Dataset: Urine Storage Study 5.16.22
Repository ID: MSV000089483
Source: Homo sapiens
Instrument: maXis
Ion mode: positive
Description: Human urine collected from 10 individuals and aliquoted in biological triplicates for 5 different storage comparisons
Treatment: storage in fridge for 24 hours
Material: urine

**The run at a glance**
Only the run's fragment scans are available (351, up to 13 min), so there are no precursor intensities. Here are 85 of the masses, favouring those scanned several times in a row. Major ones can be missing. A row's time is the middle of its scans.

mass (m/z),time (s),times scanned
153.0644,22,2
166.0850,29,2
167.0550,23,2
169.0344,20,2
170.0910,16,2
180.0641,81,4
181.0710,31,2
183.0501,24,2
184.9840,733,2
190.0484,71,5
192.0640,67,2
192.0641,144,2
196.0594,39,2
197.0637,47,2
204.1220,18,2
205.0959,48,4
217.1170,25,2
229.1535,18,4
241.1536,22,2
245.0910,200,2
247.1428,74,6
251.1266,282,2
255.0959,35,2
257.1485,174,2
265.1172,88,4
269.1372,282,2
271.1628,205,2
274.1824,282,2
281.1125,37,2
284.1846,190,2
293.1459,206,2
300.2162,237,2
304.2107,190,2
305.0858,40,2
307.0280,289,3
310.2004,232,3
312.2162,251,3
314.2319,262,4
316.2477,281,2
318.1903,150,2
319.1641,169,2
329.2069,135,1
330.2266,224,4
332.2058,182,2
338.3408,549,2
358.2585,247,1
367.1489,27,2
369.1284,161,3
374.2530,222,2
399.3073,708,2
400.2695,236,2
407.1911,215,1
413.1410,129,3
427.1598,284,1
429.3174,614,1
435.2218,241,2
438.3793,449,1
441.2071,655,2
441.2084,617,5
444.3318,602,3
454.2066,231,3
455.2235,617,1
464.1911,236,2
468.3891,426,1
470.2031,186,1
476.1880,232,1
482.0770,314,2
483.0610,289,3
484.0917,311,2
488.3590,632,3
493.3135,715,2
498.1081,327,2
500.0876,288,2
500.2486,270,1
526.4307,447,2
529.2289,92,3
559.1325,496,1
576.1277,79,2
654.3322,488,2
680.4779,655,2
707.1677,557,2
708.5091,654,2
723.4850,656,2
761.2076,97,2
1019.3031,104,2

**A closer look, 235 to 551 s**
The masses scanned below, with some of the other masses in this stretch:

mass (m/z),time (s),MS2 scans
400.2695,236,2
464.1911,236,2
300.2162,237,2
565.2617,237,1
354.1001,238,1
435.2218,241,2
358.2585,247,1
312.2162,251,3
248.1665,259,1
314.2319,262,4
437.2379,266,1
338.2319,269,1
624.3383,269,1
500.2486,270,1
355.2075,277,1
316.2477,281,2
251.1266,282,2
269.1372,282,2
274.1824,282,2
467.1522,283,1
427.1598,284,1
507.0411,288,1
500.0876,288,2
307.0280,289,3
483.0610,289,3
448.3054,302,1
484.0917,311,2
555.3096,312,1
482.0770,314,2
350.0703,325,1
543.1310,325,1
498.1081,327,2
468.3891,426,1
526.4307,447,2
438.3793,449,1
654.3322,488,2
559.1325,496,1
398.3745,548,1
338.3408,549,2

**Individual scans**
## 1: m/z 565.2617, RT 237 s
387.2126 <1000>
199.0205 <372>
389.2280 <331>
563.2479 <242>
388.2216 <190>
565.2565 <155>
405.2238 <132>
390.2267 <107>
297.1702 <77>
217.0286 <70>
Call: Best ion formula, uncertain: C27H42NaO11+.
Fragment ions: 199.0205 C8H7O6+; 217.0286 C6H10NaO7+; 388.2216 C23H32O5+•; 405.2238 C23H33O6+; 565.2565 C27H42NaO11+ precursor
Possible structures for C27H42O11 [M+Na]+ (probability): Cortolone-3-glucuronide, CC12CC(OC3OC(C(=O)O)C(O)C(O)C3O)CCC1CCC1C2C(=O)CC2(C)C1CCC2(O)C(O)CO (0.46); CC12CCC(O)CC1CCC1C2C(O)CC2(C)C1CCC2(O)C(=O)COC1OC(C(=O)O)C(O)C(O)C1O (0.06); CC12CCC(OC3OC(C(=O)O)C(O)C(O)C3O)CC1CCC1C2C(O)CC2(C)C1CCC2(O)C(=O)CO (0.04); none of these (0.44)

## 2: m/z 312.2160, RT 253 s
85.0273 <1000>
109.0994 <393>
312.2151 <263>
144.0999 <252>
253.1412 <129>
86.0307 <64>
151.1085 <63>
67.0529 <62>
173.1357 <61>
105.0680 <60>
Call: Lipid: CAR 10:2 (C17H29NO4, [M+H]+).
Fragment ions: 67.0529 C5H7+; 85.0273 C4H5O2+; 105.0680 C8H9+; 109.0994 C8H13+; 144.0999 C7H14NO2+; 253.1412 C14H21O4+ loss of C3H9N; 312.2151 C17H30NO4+ precursor

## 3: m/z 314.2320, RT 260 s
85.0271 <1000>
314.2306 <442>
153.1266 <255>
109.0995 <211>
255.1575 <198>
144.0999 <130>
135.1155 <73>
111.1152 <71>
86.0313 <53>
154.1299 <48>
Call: Fragments are those of a acylcarnitine. Mass fits CAR 10:1, C17H31NO4, as [M+H]+. The chain is known only by its carbons and double bonds.
Fragment ions: 85.0271 C4H5O2+; 109.0995 C8H13+; 111.1152 C8H15+; 135.1155 C10H15+; 144.0999 C7H14NO2+; 153.1266 C10H17O+; 255.1575 C14H23O4+ loss of C3H9N; 314.2306 C17H32NO4+ precursor

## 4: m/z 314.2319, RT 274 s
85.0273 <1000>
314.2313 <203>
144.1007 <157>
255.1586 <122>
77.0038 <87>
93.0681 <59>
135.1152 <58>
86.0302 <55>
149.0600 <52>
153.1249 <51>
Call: CAR 10:1, C17H31NO4, [M+H]+; acylcarnitine by its class-specific fragments. Double-bond position and branching are not determined.
Fragment ions: 85.0273 C4H5O2+; 93.0681 C7H9+; 135.1152 C10H15+; 144.1007 C7H14NO2+; 153.1249 C10H17O+; 314.2313 C17H32NO4+ precursor

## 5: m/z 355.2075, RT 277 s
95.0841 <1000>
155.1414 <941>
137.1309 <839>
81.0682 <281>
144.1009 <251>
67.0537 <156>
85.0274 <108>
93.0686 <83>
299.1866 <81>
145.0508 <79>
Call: By mass alone: 144.1009 C7H14NO2+, 137.1309 C10H17+, 95.0841 C7H11+, 93.0686 C7H9+, 85.0274 C4H5O2+, 81.0682 C6H9+, 67.0537 C5H7+. No formula scored well. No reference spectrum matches.

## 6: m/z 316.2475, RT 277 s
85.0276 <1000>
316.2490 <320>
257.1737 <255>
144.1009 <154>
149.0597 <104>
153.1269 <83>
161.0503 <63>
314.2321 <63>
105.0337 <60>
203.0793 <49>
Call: Level 3: CAR 10:0 | C17H33NO4 | [M+H]+.
Fragment ions: 85.0276 C4H5O2+; 144.1009 C7H14NO2+; 257.1737 C14H25O4+ loss of C3H9N

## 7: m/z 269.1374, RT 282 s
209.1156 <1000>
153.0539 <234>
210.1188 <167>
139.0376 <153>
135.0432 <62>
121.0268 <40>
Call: Likely formula C14H20O5 ([M+H]+, ion C14H21O5+).
Fragment ions: 121.0268 C7H5O2+; 135.0432 C8H7O2+; 139.0376 C7H7O3+; 153.0539 C8H9O3+; 209.1156 C12H17O3+ loss of C2H4O2
Possible structures for C14H20O5 [M+H]+ (probability): CCCCCc1oc(CCC(=O)O)c(C(=O)O)c1C (0.62); none of these (0.38)

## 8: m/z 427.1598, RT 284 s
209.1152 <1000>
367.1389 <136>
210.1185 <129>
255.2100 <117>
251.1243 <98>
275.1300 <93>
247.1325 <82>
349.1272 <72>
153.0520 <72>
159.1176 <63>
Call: Best ion formula, uncertain: C20H27O10+. Another ion of the same compound would help confirm this.
Fragment ions: 153.0520 C8H9O3+; 209.1152 C12H17O3+; 251.1243 C14H19O4+

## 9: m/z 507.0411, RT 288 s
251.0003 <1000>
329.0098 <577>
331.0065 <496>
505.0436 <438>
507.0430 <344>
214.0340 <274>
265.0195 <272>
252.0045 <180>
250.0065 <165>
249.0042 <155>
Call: Mass differences fit C6H8O6 to 331.0065. No formula scored well. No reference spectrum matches.

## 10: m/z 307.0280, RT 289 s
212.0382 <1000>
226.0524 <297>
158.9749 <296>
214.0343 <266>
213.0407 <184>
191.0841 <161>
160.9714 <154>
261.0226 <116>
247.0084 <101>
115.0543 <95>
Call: Best formula C8H10ClF3N2O5 as [M+H]+; not identified further.
Fragment ions: 115.0543 C6H8FO+; 160.9714 C2HClF3N2O+; 261.0226 C7H9ClF3N2O3+ loss of CH2O2

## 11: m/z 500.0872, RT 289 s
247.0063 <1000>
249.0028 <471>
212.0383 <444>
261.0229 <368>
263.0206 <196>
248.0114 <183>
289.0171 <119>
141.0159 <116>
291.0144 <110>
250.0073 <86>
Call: The ion is C22H24Cl2NO8+.
Fragment ions: 141.0159 C6H5O4+; 212.0383 C5H10NO8+; 263.0206 C11H13Cl2O3+; 289.0171 C13H7NO7+•; 291.0144 C12H13Cl2O4+

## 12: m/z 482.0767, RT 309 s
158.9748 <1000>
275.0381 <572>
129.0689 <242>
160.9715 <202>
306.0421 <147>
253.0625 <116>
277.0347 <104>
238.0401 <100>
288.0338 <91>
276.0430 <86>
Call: Best ion formula, uncertain: C22H22Cl2NO7+.
Fragment ions: 129.0689 C10H9+; 158.9748 C7H5Cl2+; 238.0401 C15H9ClN+; 275.0381 C13H9NO6+•; 277.0347 C12H15Cl2O3+; 306.0421 C16H14Cl2NO+
Possible structures for C22H21Cl2NO7 [M+H]+ (probability): O=C(O)C1OC(ON=C2CCC(c3ccc(Cl)c(Cl)c3)c3ccccc32)C(O)C(O)C1O (in silico) (0.15); none of these (0.85)

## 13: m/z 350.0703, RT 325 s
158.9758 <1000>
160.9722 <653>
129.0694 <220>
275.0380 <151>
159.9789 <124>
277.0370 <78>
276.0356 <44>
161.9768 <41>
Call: Mass differences fit C2H5NO2 to 275.0380. By mass alone: 129.0694 C10H9+. No formula scored well. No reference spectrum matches.

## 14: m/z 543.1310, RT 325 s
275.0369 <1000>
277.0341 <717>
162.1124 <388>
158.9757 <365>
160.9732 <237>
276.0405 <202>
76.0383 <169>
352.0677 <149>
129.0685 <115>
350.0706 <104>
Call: By mass alone: 129.0685 C10H9+, 76.0383 C2H6NO2+. Candidate ion formulas, none certain: C17H28N4O14P+, score 0.12. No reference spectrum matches.

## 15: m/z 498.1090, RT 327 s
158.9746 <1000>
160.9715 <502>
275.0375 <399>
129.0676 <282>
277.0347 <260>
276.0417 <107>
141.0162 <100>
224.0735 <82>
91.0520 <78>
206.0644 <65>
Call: Best ion formula, uncertain: C23H26Cl2NO7+.
Fragment ions: 129.0676 C10H9+; 141.0162 C6H5O4+; 158.9746 C7H5Cl2+; 206.0644 C7H12NO6+; 224.0735 C7H14NO7+; 275.0375 C16H13Cl2+; 277.0347 C12H15Cl2O3+

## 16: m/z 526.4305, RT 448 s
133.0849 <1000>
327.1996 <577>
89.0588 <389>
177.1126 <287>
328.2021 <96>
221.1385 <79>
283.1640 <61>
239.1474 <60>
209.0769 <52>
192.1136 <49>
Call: The ion is C27H60NO8+. Class: Organooxygen compounds.
Fragment ions: 239.1474 C10H23O6+; 327.1996 C14H31O8+

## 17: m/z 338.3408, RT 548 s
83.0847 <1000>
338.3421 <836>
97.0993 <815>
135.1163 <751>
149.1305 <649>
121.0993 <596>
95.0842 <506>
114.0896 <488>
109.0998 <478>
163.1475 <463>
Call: [M+H]+ of FA 22:1 amide, C22H43NO; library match, given at the level the spectrum supports. The chain is known only by its carbons and double bonds. (fatty acid amide).
Fragment ions: 83.0847 C6H11+; 95.0842 C7H11+; 97.0993 C7H13+; 109.0998 C8H13+; 114.0896 C6H12NO+; 121.0993 C9H13+; 135.1163 C10H15+; 149.1305 C11H17+; 338.3421 C22H44NO+ precursor

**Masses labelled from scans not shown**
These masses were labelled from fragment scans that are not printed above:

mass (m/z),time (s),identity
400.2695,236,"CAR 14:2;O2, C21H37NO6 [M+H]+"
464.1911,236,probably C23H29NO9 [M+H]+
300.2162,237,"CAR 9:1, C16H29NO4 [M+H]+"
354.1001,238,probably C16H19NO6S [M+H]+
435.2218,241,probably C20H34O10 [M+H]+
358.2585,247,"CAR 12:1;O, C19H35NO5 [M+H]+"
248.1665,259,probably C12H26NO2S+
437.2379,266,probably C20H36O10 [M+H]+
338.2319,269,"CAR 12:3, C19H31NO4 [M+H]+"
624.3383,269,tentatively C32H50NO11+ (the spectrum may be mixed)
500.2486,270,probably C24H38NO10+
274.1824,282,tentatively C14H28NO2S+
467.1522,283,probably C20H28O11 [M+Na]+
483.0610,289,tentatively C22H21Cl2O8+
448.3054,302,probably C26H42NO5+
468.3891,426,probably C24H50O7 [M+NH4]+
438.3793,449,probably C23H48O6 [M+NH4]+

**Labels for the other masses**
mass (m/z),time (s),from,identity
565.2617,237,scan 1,tentatively C27H42NaO11+
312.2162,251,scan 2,"CAR 10:2, C17H29NO4 [M+H]+"
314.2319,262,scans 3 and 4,"CAR 10:1, C17H31NO4 [M+H]+"
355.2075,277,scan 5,unknown
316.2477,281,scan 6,"CAR 10:0, C17H33NO4 [M+H]+"
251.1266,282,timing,probably [M+H-H2O]+ of the molecule that gives 269.1372 (C14H20O5)
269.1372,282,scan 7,probably C14H20O5 [M+H]+
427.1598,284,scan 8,tentatively C20H27O10+
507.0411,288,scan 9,unknown
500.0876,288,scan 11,C22H24Cl2NO8+
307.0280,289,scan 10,probably C8H10ClF3N2O5 [M+H]+
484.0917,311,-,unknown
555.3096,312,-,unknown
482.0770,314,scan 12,tentatively C22H22Cl2NO7+
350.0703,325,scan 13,unknown
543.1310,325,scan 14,unknown
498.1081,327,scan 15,tentatively C23H26Cl2NO7+
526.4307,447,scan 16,C27H60NO8+
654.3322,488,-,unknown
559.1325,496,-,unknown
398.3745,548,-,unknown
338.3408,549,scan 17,"putatively FA 22:1 amide, C22H43NO [M+H]+, usually a lab contaminant"

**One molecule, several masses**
- At 282 s, 2 masses probably come from one molecule, C14H20O5: 269.1372 [M+H]+ and 251.1266 [M+H-H2O]+.